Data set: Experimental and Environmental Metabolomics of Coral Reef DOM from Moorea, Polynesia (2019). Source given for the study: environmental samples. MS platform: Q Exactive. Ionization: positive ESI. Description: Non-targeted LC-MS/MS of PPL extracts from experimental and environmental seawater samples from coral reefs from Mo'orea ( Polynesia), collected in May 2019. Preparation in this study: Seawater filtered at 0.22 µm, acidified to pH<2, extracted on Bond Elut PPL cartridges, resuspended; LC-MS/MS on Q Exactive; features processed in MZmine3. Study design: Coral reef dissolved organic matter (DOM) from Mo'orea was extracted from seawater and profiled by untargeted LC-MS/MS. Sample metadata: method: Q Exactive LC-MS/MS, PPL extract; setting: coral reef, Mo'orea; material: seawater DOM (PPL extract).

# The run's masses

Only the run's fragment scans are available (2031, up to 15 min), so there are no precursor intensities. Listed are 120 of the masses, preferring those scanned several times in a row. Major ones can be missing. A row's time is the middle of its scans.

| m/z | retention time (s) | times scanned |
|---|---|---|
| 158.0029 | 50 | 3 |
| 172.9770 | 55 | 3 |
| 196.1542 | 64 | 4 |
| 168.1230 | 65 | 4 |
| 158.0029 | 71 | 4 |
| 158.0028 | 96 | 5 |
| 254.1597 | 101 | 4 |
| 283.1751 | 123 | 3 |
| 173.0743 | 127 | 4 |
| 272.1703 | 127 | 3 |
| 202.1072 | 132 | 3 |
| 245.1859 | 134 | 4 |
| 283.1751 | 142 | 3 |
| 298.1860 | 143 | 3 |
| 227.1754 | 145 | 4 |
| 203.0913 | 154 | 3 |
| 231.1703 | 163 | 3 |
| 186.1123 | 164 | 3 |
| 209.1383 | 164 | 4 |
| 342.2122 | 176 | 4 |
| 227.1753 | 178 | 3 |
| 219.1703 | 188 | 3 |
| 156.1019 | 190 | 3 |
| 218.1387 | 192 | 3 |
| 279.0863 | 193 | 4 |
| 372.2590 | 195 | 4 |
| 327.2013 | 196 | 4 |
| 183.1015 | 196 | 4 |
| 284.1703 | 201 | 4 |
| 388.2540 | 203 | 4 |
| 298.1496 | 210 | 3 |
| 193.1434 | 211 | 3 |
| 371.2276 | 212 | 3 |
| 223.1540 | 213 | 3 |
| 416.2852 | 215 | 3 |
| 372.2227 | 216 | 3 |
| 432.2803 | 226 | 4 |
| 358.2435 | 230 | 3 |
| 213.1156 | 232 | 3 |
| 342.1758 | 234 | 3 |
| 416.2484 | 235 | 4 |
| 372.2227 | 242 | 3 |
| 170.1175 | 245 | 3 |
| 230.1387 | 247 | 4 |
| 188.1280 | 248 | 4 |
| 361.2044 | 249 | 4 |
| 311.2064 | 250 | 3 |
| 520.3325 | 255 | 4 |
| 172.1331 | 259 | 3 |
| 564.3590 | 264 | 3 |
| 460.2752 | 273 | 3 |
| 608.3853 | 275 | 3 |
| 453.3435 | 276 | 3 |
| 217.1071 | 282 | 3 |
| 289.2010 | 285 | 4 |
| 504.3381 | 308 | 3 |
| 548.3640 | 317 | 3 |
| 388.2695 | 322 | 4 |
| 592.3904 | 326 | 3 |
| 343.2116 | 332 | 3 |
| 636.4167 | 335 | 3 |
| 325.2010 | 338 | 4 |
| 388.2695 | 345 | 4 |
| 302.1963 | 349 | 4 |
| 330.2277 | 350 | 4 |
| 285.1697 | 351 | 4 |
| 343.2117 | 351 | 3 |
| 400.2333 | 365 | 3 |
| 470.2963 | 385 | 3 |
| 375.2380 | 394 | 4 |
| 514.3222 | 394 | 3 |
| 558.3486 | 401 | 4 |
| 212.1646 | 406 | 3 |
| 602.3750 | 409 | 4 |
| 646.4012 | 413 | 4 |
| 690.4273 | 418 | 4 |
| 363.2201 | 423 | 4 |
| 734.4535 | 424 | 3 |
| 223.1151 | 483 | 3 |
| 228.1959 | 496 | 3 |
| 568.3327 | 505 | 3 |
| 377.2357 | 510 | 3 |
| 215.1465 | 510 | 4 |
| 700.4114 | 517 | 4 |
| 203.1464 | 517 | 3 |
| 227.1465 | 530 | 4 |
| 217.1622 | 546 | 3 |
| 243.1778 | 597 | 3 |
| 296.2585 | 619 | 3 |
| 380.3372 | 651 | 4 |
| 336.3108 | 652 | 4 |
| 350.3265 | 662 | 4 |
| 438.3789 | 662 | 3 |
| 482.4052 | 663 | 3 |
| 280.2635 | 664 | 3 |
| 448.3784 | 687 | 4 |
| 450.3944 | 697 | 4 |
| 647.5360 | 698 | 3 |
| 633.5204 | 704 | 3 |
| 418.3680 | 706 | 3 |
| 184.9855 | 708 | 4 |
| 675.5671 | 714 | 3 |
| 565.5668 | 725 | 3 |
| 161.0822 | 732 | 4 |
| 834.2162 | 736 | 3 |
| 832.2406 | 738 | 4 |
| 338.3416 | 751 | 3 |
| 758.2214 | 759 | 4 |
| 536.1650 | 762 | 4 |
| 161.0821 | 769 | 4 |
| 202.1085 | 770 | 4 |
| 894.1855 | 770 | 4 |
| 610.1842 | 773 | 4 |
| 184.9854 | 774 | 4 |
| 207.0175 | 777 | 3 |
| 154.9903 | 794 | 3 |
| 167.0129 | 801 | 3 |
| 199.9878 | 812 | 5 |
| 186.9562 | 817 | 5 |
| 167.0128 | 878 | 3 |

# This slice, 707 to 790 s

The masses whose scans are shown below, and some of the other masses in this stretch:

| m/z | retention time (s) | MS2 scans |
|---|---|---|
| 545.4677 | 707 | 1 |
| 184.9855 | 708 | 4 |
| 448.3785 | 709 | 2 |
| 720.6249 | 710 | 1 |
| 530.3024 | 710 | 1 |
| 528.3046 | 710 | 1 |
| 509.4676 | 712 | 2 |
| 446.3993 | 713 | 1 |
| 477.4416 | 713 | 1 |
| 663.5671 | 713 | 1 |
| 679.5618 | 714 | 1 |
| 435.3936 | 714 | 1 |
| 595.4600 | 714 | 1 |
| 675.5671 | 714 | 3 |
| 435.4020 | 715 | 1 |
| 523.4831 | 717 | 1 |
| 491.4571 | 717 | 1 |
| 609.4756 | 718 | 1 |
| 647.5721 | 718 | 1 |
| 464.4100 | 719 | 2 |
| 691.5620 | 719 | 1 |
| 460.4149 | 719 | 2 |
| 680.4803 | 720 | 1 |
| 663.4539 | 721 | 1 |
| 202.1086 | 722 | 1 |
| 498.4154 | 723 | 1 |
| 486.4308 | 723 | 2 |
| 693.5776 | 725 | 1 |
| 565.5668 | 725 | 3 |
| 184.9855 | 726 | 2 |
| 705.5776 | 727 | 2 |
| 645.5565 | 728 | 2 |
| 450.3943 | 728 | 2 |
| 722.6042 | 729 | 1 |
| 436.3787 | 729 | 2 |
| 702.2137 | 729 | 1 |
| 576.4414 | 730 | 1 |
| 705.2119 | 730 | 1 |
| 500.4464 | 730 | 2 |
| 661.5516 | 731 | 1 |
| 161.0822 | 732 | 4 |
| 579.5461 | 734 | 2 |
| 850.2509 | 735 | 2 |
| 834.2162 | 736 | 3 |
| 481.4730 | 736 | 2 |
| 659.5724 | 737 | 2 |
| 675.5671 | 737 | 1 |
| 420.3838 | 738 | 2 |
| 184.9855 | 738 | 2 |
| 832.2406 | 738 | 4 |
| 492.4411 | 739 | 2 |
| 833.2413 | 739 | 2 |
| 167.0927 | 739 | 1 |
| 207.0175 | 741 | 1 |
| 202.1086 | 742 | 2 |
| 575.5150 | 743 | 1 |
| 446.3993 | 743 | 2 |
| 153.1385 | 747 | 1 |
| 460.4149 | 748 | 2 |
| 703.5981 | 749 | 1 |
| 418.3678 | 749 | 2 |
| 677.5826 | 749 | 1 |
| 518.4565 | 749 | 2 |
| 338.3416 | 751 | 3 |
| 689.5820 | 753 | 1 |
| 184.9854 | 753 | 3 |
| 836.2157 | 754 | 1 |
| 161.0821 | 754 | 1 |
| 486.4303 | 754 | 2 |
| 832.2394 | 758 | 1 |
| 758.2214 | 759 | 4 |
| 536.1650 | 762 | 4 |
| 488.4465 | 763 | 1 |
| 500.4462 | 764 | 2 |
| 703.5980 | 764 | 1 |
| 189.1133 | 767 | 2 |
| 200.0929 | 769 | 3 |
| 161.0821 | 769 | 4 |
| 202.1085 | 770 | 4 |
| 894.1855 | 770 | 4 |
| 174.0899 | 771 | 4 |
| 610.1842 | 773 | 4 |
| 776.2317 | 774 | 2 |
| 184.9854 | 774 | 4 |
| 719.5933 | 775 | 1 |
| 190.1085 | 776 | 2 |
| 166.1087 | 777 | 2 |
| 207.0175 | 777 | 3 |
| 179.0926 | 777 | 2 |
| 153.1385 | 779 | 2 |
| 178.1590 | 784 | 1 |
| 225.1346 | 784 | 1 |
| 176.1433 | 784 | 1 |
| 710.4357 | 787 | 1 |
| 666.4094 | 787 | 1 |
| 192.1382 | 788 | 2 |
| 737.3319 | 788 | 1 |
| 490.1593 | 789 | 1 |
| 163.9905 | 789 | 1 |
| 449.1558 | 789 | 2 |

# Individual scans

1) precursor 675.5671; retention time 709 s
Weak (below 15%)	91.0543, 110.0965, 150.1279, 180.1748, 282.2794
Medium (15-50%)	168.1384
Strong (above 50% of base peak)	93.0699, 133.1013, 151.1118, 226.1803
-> Candidate ion formulas, none certain: C41H75N2O5+, score 0.75. If C41H75N2O5+: fragment formulas: 282.2794 C18H36NO+, 226.1803 C13H24NO2+, 180.1748 C12H22N+, 168.1384 C10H18NO+, 151.1118 C10H15O+, 150.1279 C10H16N+, 133.1013 C10H13+, 110.0965 C7H12N+, 93.0699 C7H9+, 91.0543 C7H7+.

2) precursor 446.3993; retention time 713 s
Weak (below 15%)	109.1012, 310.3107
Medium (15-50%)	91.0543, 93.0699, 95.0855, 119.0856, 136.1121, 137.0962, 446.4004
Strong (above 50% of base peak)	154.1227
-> Composition C29H52NO2+; not identified further.
Annotated peaks:
- 91.0543 C7H7+
- 93.0699 C7H9+
- 95.0855 C7H11+
- 109.1012 C8H13+
- 119.0856 C9H11+
- 136.1121 C9H14N+
- 137.0962 C9H13O+
- 154.1227 C9H16NO+
- 310.3107 C20H40NO+
- 446.4004 C29H52NO2+ precursor

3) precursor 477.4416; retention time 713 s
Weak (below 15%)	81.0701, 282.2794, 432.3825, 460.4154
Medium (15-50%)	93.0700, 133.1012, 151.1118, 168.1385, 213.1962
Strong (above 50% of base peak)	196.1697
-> Composition C30H57N2O2+; not identified further.
Annotated peaks:
- 81.0701 C6H9+
- 93.0700 C7H9+
- 133.1012 C10H13+
- 151.1118 C10H15O+
- 168.1385 C10H18NO+
- 196.1697 C12H22NO+
- 213.1962 C12H25N2O+
- 282.2794 C18H36NO+
- 432.3825 C28H50NO2+
- 460.4154 C30H54NO2+

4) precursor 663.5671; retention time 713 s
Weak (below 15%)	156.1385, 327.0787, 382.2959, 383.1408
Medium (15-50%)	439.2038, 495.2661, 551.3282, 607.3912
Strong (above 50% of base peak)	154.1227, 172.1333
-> Tentative composition C40H75N2O5+.
Annotated peaks:
- 154.1227 C9H16NO+
- 156.1385 C9H18NO+
- 172.1333 C9H18NO2+
- 382.2959 C22H40NO4+

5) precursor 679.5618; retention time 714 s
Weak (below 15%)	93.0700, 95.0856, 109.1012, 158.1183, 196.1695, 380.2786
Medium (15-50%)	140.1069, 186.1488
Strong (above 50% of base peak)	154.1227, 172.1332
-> Candidate ion formulas, none certain: C40H75N2O6+, score 0.62. If C40H75N2O6+: peaks explained: 380.2786 C22H38NO4+, 196.1695 C12H22NO+, 186.1488 C10H20NO2+, 172.1332 C9H18NO2+, 158.1183 C8H16NO2+, 154.1227 C9H16NO+, 140.1069 C8H14NO+, 109.1012 C8H13+, 95.0856 C7H11+, 93.0700 C7H9+.

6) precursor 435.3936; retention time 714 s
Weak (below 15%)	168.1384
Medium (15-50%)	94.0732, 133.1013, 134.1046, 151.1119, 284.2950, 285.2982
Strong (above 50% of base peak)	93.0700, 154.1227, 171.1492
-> Candidate ion formulas, none certain: C27H51N2O2+, score 0.55. If right, neutral C27H50N2O2, [M+H]+. If C27H51N2O2+: fragments: 284.2950 C18H38NO+, 171.1492 C9H19N2O+, 168.1384 C10H18NO+, 154.1227 C9H16NO+, 151.1119 C10H15O+, 133.1013 C10H13+, 93.0700 C7H9+.

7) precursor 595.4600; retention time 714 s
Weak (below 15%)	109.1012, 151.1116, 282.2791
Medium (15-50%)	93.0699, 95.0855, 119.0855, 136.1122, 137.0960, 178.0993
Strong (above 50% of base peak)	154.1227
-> Low-mass fragments fit 154.1227 C9H16NO+, 151.1116 C10H15O+, 137.0960 C9H13O+, 136.1122 C9H14N+, 119.0855 C9H11+, 109.1012 C8H13+, 95.0855 C7H11+, 93.0699 C7H9+. Candidate ion formulas, none certain: C34H64N2O4P+, score 0.09.

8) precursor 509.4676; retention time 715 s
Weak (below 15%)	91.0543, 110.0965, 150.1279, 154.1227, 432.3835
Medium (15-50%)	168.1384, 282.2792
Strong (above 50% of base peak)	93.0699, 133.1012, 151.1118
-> Composition C31H61N2O3+; not identified further. This ion alone may not settle the call.
Annotated peaks:
- 91.0543 C7H7+
- 93.0699 C7H9+
- 110.0965 C7H12N+
- 133.1012 C10H13+
- 150.1279 C10H16N+
- 151.1118 C10H15O+
- 154.1227 C9H16NO+
- 168.1384 C10H18NO+
- 282.2792 C18H36NO+
- 432.3835 C28H50NO2+

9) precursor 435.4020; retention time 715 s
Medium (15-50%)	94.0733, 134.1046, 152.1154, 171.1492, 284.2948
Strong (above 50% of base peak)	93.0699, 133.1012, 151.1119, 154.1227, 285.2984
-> Low-mass fragments fit 171.1492 C9H19N2O+, 154.1227 C9H16NO+, 151.1119 C10H15O+, 133.1012 C10H13+, 93.0699 C7H9+.

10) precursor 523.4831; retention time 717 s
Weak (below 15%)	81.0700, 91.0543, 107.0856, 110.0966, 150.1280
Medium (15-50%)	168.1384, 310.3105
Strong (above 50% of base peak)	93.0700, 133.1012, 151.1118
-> Tentative composition C32H63N2O3+. This ion alone may not settle the call.
Annotated peaks:
- 81.0700 C6H9+
- 91.0543 C7H7+
- 93.0700 C7H9+
- 107.0856 C8H11+
- 110.0966 C7H12N+
- 133.1012 C10H13+
- 150.1280 C10H16N+
- 151.1118 C10H15O+
- 168.1384 C10H18NO+
- 310.3105 C20H40NO+

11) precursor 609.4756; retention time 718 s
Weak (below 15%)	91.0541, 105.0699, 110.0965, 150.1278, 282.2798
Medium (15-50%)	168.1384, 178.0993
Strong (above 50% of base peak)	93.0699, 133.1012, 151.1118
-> Low-mass fragments fit 168.1384 C10H18NO+, 151.1118 C10H15O+, 150.1278 C10H16N+, 133.1012 C10H13+, 110.0965 C7H12N+, 93.0699 C7H9+, 91.0541 C7H7+.

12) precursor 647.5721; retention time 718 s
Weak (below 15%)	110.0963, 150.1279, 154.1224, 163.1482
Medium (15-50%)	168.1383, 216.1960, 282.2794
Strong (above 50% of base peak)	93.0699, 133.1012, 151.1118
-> Tentative composition C40H75N2O4+.
Annotated peaks:
- 93.0699 C7H9+
- 110.0963 C7H12N+
- 133.1012 C10H13+
- 150.1279 C10H16N+
- 151.1118 C10H15O+
- 154.1224 C9H16NO+
- 163.1482 C12H19+
- 168.1383 C10H18NO+
- 216.1960 C12H26NO2+
- 282.2794 C18H36NO+

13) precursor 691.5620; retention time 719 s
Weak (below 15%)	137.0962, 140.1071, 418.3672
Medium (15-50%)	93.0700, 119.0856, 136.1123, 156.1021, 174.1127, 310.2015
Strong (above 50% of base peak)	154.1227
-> Tentative composition C41H75N2O6+.
Annotated peaks:
- 93.0700 C7H9+
- 119.0856 C9H11+
- 136.1123 C9H14N+
- 137.0962 C9H13O+
- 140.1071 C8H14NO+
- 154.1227 C9H16NO+
- 156.1021 C8H14NO2+
- 174.1127 C8H16NO3+
- 310.2015 C17H28NO4+
- 418.3672 C27H48NO2+

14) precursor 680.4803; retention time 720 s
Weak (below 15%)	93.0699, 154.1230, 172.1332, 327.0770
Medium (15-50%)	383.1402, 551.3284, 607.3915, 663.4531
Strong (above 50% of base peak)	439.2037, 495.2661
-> [M+NH4]+ of C42H63O4P, probably Tris(2,4-di-tert-butylphenyl)phosphate, CC(C)(C)c1ccc(OP(=O)(Oc2ccc(C(C)(C)C)cc2C(C)(C)C)Oc2ccc(C(C)(C)C)cc2C(C)(C)C)c(C(C)(C)C)c1. Class: Organic phosphoric acids and derivatives.
Annotated peaks:
- 93.0699 C7H9+
- 154.1230 C9H16NO+
- 383.1402 C22H24O4P+
- 439.2037 C26H32O4P+
- 495.2661 C30H40O4P+
- 551.3284 C34H48O4P+
- 607.3915 C38H56O4P+
- 663.4531 C42H64O4P+
Ranked candidates for C42H63O4P [M+NH4]+:
- Tris(2,4-di-tert-butylphenyl)phosphate, CC(C)(C)c1ccc(OP(=O)(Oc2ccc(C(C)(C)C)cc2C(C)(C)C)Oc2ccc(C(C)(C)C)cc2C(C)(C)C)c(C(C)(C)C)c1 82%
- none of these 18%

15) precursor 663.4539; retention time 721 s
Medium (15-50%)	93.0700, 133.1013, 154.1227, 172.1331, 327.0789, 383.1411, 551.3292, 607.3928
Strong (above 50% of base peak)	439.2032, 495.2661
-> Comes out with scan 14, and the two masses fit one molecule, C42H63O4P, as [M+NH4]+ there and [M+H]+ here. Tentatively Tris(2,4-di-tert-butylphenyl)phosphate, CC(C)(C)c1ccc(OP(=O)(Oc2ccc(C(C)(C)C)cc2C(C)(C)C)Oc2ccc(C(C)(C)C)cc2C(C)(C)C)c(C(C)(C)C)c1 (C42H63O4P, [M+H]+).
Annotated peaks:
- 93.0700 C7H9+
- 133.1013 C10H13+
- 327.0789 C18H16O4P+
- 383.1411 C22H24O4P+
- 439.2032 C26H32O4P+
- 495.2661 C30H40O4P+
- 551.3292 C34H48O4P+
- 607.3928 C38H56O4P+
Ranked candidates for C42H63O4P [M+H]+:
- Tris(2,4-di-tert-butylphenyl)phosphate, CC(C)(C)c1ccc(OP(=O)(Oc2ccc(C(C)(C)C)cc2C(C)(C)C)Oc2ccc(C(C)(C)C)cc2C(C)(C)C)c(C(C)(C)C)c1 63%
- none of these 37%

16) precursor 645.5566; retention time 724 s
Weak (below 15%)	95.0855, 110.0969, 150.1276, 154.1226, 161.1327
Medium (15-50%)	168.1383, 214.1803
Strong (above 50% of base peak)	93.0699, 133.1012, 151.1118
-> Candidate ion formulas, none certain: C40H73N2O4+, score 0.72. If C40H73N2O4+: peaks explained: 214.1803 C12H24NO2+, 168.1383 C10H18NO+, 161.1327 C12H17+, 154.1226 C9H16NO+, 151.1118 C10H15O+, 150.1276 C10H16N+, 133.1012 C10H13+, 110.0969 C7H12N+, 95.0855 C7H11+, 93.0699 C7H9+.

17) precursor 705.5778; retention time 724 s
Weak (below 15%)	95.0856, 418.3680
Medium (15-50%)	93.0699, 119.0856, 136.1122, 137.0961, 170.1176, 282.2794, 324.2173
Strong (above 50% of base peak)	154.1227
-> Candidate ion formulas, none certain: C42H77N2O6+, score 0.55. If C42H77N2O6+: fragments: 418.3680 C27H48NO2+, 324.2173 C18H30NO4+, 282.2794 C18H36NO+, 170.1176 C9H16NO2+, 154.1227 C9H16NO+, 137.0961 C9H13O+, 136.1122 C9H14N+, 119.0856 C9H11+, 95.0856 C7H11+, 93.0699 C7H9+.

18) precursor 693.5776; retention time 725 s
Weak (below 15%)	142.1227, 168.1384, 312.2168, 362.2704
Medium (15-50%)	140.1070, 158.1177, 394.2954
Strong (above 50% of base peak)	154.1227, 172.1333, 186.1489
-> Candidate ion formulas, none certain: C41H77N2O6+, score 0.74. If C41H77N2O6+: assigned ions: 394.2954 C23H40NO4+, 312.2168 C17H30NO4+, 186.1489 C10H20NO2+, 172.1333 C9H18NO2+, 168.1384 C10H18NO+, 158.1177 C8H16NO2+, 154.1227 C9H16NO+, 142.1227 C8H16NO+, 140.1070 C8H14NO+.

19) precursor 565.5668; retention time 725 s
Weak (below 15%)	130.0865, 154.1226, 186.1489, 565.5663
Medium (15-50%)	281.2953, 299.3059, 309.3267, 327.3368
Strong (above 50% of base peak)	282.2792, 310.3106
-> Likely N-[2-(hexadecanoylamino)ethyl]octadecanamide, CCCCCCCCCCCCCCCCCC(=O)NCCNC(=O)CCCCCCCCCCCCCCC or a close isomer (C36H72N2O2, [M+H]+).
Annotated peaks:
- 154.1226 C9H16NO+
- 186.1489 C10H20NO2+
- 281.2953 C18H37N2+
- 282.2792 C18H36NO+
- 299.3059 C18H39N2O+
- 309.3267 C20H41N2+
- 310.3106 C20H40NO+
- 327.3368 C20H43N2O+
- 565.5663 C36H73N2O2+ precursor

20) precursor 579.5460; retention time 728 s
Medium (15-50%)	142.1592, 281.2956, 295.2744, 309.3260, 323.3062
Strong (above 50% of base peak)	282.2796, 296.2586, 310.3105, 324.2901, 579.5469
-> Tentative composition C36H71N2O3+.
Annotated peaks:
- 142.1592 C9H20N+
- 281.2956 C18H37N2+
- 282.2796 C18H36NO+
- 295.2744 C18H35N2O+
- 296.2586 C18H34NO2+
- 309.3260 C20H41N2+
- 310.3105 C20H40NO+
- 323.3062 C20H39N2O+
- 324.2901 C20H38NO2+
- 579.5469 C36H71N2O3+ precursor

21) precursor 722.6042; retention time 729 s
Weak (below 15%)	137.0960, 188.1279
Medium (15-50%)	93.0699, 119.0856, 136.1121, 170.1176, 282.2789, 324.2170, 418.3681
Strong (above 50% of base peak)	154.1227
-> Low-mass fragments fit 170.1176 C9H16NO2+, 154.1227 C9H16NO+, 137.0960 C9H13O+, 136.1121 C9H14N+, 119.0856 C9H11+, 93.0699 C7H9+. Candidate ion formulas, none certain: C42H80N3O6+, score 0.49.

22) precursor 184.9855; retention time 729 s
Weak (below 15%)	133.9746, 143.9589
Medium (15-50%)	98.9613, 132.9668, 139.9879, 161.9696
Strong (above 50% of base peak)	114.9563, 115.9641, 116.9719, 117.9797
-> Likely inorganic or metal-containing ion.

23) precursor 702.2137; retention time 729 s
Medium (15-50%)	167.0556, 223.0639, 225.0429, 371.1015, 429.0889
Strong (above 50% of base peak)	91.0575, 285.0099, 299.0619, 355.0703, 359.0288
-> Likely siloxane background ion.

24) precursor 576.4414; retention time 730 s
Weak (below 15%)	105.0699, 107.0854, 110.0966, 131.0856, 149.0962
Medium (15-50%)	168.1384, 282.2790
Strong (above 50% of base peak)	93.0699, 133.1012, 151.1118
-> Candidate ion formulas, none certain: C38H58NO3+, score 0.87. If C38H58NO3+: assigned ions: 282.2790 C18H36NO+, 168.1384 C10H18NO+, 151.1118 C10H15O+, 149.0962 C10H13O+, 133.1012 C10H13+, 131.0856 C10H11+, 110.0966 C7H12N+, 107.0854 C8H11+, 105.0699 C8H9+, 93.0699 C7H9+.

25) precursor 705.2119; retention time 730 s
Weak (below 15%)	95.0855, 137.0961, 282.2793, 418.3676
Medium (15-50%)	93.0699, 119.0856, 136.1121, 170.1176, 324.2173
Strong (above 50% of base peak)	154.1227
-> Low-mass fragments fit 170.1176 C9H16NO2+, 154.1227 C9H16NO+, 137.0961 C9H13O+, 136.1121 C9H14N+, 119.0856 C9H11+, 95.0855 C7H11+, 93.0699 C7H9+. Candidate ion formulas, none certain: C25H42N2O19P+, score 0.18.

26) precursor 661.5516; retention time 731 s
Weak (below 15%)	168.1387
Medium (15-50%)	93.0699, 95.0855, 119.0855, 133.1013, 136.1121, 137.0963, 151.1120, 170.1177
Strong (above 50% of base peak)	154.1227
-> Tentative composition C40H73N2O5+.
Annotated peaks:
- 93.0699 C7H9+
- 95.0855 C7H11+
- 119.0855 C9H11+
- 133.1013 C10H13+
- 136.1121 C9H14N+
- 137.0963 C9H13O+
- 151.1120 C10H15O+
- 154.1227 C9H16NO+
- 168.1387 C10H18NO+
- 170.1177 C9H16NO2+

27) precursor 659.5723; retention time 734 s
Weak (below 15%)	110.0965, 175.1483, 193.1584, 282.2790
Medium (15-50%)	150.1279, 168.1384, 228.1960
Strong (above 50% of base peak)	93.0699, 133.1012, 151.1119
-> Candidate ion formulas, none certain: C41H75N2O4+, score 0.78. If C41H75N2O4+: assigned ions: 282.2790 C18H36NO+, 228.1960 C13H26NO2+, 193.1584 C13H21O+, 175.1483 C13H19+, 168.1384 C10H18NO+, 151.1119 C10H15O+, 150.1279 C10H16N+, 133.1012 C10H13+, 110.0965 C7H12N+, 93.0699 C7H9+.

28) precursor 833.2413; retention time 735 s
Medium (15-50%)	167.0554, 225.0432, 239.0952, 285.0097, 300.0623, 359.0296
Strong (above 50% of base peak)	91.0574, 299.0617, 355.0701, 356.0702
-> Likely siloxane background ion.

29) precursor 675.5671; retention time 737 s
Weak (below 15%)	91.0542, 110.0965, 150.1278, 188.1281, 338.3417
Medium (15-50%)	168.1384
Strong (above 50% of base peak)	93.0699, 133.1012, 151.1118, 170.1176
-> Candidate ion formulas, none certain: C41H75N2O5+, score 0.76. If C41H75N2O5+: peaks explained: 338.3417 C22H44NO+, 188.1281 C9H18NO3+, 170.1176 C9H16NO2+, 168.1384 C10H18NO+, 151.1118 C10H15O+, 150.1278 C10H16N+, 133.1012 C10H13+, 110.0965 C7H12N+, 93.0699 C7H9+, 91.0542 C7H7+.

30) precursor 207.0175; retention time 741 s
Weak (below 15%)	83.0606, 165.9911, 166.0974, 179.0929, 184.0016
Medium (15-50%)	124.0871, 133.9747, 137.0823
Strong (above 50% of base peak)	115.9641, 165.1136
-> Low-mass fragments fit 83.0606 C4H7N2+.

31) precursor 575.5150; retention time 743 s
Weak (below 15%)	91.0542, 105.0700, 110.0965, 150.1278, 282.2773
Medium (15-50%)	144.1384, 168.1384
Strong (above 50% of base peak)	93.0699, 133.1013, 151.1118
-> Candidate ion formulas, none certain: C36H67N2O3+, score 0.72. If right, neutral C36H66N2O3, [M+H]+. If C36H67N2O3+: assigned ions: 168.1384 C10H18NO+, 151.1118 C10H15O+, 150.1278 C10H16N+, 144.1384 C8H18NO+, 133.1013 C10H13+, 110.0965 C7H12N+, 105.0700 C8H9+, 93.0699 C7H9+, 91.0542 C7H7+.

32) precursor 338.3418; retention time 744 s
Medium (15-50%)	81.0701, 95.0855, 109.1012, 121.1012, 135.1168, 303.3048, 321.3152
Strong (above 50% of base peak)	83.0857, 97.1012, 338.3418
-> Likely formula C22H43NO ([M+H]+, ion C22H44NO+). Class: Fatty Acyls.
Annotated peaks:
- 81.0701 C6H9+
- 83.0857 C6H11+
- 95.0855 C7H11+
- 97.1012 C7H13+
- 109.1012 C8H13+
- 121.1012 C9H13+
- 135.1168 C10H15+
- 303.3048 C22H39+
- 321.3152 C22H41O+
- 338.3418 C22H44NO+ precursor

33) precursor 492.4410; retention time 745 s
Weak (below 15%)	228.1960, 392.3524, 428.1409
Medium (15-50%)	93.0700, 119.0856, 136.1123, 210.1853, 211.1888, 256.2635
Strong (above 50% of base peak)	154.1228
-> Tentative composition C31H58NO3+.
Annotated peaks:
- 93.0700 C7H9+
- 119.0856 C9H11+
- 136.1123 C9H14N+
- 154.1228 C9H16NO+
- 210.1853 C13H24NO+
- 228.1960 C13H26NO2+
- 256.2635 C16H34NO+
- 392.3524 C25H46NO2+

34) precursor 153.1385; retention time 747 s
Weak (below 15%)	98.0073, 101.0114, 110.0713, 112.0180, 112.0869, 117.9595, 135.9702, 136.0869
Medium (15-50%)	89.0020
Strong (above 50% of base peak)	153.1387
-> Composition C9H17N2+; not identified further. A better scan would help confirm this.

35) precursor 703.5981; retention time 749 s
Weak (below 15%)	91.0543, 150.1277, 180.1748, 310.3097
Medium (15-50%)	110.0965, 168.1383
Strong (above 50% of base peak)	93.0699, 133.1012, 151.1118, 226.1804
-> Candidate ion formulas, none certain: C43H79N2O5+, score 0.75. If C43H79N2O5+: fragment formulas: 310.3097 C20H40NO+, 226.1804 C13H24NO2+, 180.1748 C12H22N+, 168.1383 C10H18NO+, 151.1118 C10H15O+, 150.1277 C10H16N+, 133.1012 C10H13+, 110.0965 C7H12N+, 93.0699 C7H9+, 91.0543 C7H7+.

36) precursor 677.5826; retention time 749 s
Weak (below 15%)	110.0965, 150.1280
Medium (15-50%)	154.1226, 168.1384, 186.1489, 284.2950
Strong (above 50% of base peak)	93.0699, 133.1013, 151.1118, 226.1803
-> Candidate ion formulas, none certain: C41H77N2O5+, score 0.77. If C41H77N2O5+: fragment formulas: 284.2950 C18H38NO+, 226.1803 C13H24NO2+, 186.1489 C10H20NO2+, 168.1384 C10H18NO+, 154.1226 C9H16NO+, 151.1118 C10H15O+, 150.1280 C10H16N+, 133.1013 C10H13+, 110.0965 C7H12N+, 93.0699 C7H9+.

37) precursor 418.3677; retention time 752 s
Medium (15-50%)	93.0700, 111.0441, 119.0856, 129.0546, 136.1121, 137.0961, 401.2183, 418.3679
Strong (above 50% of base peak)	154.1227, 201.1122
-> Tentative composition C27H48NO2+.
Annotated peaks:
- 93.0700 C7H9+
- 111.0441 C6H7O2+
- 119.0856 C9H11+
- 136.1121 C9H14N+
- 137.0961 C9H13O+
- 154.1227 C9H16NO+
- 418.3679 C27H48NO2+ precursor

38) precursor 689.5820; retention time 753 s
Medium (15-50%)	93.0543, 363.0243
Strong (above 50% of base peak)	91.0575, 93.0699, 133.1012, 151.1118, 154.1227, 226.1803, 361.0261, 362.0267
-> Low-mass fragments fit 154.1227 C9H16NO+, 151.1118 C10H15O+, 133.1012 C10H13+, 93.0699 C7H9+, 93.0543 C3H9O3+.

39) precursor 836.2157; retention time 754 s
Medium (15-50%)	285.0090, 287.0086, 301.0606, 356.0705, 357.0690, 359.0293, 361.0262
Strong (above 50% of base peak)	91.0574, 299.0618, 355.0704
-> Likely siloxane background ion.

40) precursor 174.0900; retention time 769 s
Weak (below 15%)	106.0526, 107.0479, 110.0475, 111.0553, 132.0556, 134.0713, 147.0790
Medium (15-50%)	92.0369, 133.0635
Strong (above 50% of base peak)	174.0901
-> Mass differences fit HCN to 147.0790. Low-mass fragments fit 134.0713 C7H8N3+, 132.0556 C7H6N3+.

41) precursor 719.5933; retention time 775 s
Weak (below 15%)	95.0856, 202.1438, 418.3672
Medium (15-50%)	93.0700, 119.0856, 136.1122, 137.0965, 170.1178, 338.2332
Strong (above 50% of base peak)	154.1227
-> Tentative composition C43H79N2O6+.
Annotated peaks:
- 93.0700 C7H9+
- 95.0856 C7H11+
- 119.0856 C9H11+
- 136.1122 C9H14N+
- 137.0965 C9H13O+
- 154.1227 C9H16NO+
- 170.1178 C9H16NO2+
- 202.1438 C10H20NO3+
- 338.2332 C19H32NO4+
- 418.3672 C27H48NO2+
Ranked candidates for C43H75NO6 [M+NH4]+:
- CCC(C)(CC(=O)NCCCOC1CCC(C)C(=CC=C2CCCC3(C)C2CCC3C(C)CCCC(C)(C)O)C1)OCCC(C)(C)OCC=O 20%
- none of these 80%

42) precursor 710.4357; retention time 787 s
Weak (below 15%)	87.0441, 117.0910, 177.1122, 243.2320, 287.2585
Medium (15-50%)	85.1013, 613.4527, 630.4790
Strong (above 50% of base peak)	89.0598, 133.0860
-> Mass differences fit SO3 to 630.4790. Low-mass fragments fit 133.0860 C6H13O3+, 117.0910 C6H13O2+, 89.0598 C4H9O2+, 87.0441 C4H7O2+, 85.1013 C6H13+.

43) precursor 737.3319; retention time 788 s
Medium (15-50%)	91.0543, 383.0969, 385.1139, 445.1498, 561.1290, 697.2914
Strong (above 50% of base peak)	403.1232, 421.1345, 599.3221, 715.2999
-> Low-mass fragments fit 91.0543 C7H7+.

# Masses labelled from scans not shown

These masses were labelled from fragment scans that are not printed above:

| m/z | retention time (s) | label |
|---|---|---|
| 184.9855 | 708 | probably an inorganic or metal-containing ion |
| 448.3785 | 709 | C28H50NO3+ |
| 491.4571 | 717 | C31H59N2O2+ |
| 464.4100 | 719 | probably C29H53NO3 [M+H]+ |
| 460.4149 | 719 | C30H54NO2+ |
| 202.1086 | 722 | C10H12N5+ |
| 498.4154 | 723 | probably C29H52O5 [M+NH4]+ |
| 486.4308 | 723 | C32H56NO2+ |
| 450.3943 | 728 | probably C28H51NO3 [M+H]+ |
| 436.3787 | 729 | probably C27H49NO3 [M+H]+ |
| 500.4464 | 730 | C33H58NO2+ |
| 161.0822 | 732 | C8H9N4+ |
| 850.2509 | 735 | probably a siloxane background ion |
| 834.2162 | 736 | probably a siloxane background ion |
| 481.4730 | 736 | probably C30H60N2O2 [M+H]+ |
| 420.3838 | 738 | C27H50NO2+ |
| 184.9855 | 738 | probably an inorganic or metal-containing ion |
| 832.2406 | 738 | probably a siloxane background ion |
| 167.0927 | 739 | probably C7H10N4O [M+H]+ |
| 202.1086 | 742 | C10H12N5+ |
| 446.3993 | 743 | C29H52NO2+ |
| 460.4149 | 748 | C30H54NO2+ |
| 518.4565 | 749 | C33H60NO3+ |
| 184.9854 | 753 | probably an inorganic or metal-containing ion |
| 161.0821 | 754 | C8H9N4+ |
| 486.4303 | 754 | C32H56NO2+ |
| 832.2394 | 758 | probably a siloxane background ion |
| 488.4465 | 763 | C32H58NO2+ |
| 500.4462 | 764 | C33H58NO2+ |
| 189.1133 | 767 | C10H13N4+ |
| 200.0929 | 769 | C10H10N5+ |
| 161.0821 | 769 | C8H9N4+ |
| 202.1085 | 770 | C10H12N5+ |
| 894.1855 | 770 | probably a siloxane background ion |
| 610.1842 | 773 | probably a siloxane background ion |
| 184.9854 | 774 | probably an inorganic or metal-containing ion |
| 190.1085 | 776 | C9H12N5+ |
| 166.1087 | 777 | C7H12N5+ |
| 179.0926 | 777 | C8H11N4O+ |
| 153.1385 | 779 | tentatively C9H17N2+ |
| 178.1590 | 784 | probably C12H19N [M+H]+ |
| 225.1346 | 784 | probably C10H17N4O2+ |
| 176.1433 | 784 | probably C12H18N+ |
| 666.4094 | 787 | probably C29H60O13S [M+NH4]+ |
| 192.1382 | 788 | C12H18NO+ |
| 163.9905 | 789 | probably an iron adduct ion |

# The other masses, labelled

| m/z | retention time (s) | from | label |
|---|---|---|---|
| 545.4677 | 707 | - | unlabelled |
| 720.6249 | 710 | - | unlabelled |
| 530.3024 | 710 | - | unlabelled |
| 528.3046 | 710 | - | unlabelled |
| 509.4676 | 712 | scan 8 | probably C31H61N2O3+ |
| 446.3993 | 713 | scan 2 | C29H52NO2+ |
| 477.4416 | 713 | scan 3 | C30H57N2O2+ |
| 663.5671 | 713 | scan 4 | tentatively C40H75N2O5+ |
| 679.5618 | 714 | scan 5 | unlabelled |
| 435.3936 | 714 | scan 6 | unlabelled |
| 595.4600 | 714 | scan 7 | unlabelled |
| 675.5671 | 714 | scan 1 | unlabelled |
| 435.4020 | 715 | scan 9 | unlabelled |
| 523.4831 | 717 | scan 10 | tentatively C32H63N2O3+ |
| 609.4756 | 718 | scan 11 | unlabelled |
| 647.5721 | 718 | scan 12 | tentatively C40H75N2O4+ |
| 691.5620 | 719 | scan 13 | tentatively C41H75N2O6+ |
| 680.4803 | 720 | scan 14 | likely Tris(2,4-di-tert-butylphenyl)phosphate, C42H63O4P [M+NH4]+, usually a lab contaminant |
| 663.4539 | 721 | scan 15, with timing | probably [M+H]+ of the molecule that gives 680.4803 (likely Tris(2,4-di-tert-butylphenyl)phosphate), usually a lab contaminant |
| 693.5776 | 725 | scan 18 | unlabelled |
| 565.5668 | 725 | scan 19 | likely N-[2-(hexadecanoylamino)ethyl]octadecanamide or an isomer, C36H72N2O2 [M+H]+, usually a lab contaminant |
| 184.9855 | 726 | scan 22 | probably an inorganic or metal-containing ion |
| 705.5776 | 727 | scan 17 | unlabelled |
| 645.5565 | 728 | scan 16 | unlabelled |
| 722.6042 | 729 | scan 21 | unlabelled |
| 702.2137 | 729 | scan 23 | probably a siloxane background ion |
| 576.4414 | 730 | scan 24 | unlabelled |
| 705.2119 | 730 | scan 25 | unlabelled |
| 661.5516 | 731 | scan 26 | tentatively C40H73N2O5+ |
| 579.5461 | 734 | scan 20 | tentatively C36H71N2O3+ |
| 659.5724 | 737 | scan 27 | unlabelled |
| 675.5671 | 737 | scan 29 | unlabelled |
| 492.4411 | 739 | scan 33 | tentatively C31H58NO3+ |
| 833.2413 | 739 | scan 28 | probably a siloxane background ion |
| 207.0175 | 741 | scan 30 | unlabelled |
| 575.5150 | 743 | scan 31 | unlabelled |
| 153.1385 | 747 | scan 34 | probably C9H17N2+ |
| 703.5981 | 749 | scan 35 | unlabelled |
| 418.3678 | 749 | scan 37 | tentatively C27H48NO2+ |
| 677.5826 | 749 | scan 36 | unlabelled |
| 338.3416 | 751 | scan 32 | probably C22H43NO [M+H]+ |
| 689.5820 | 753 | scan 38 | unlabelled |
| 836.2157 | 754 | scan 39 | probably a siloxane background ion |
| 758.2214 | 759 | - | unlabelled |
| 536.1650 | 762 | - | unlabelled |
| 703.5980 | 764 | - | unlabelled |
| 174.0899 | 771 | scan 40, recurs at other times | unlabelled (perhaps background, or a peak's tail) |
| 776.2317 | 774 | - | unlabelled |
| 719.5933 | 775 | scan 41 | tentatively C43H79N2O6+ |
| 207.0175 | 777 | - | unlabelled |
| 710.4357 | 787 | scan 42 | unlabelled |
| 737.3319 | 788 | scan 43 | unlabelled |
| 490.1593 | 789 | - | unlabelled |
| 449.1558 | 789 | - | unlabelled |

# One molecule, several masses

- At 720 s, 2 masses probably come from one molecule, likely Tris(2,4-di-tert-butylphenyl)phosphate (C42H63O4P), usually a lab contaminant: 680.4803 [M+NH4]+ and 663.4539 [M+H]+.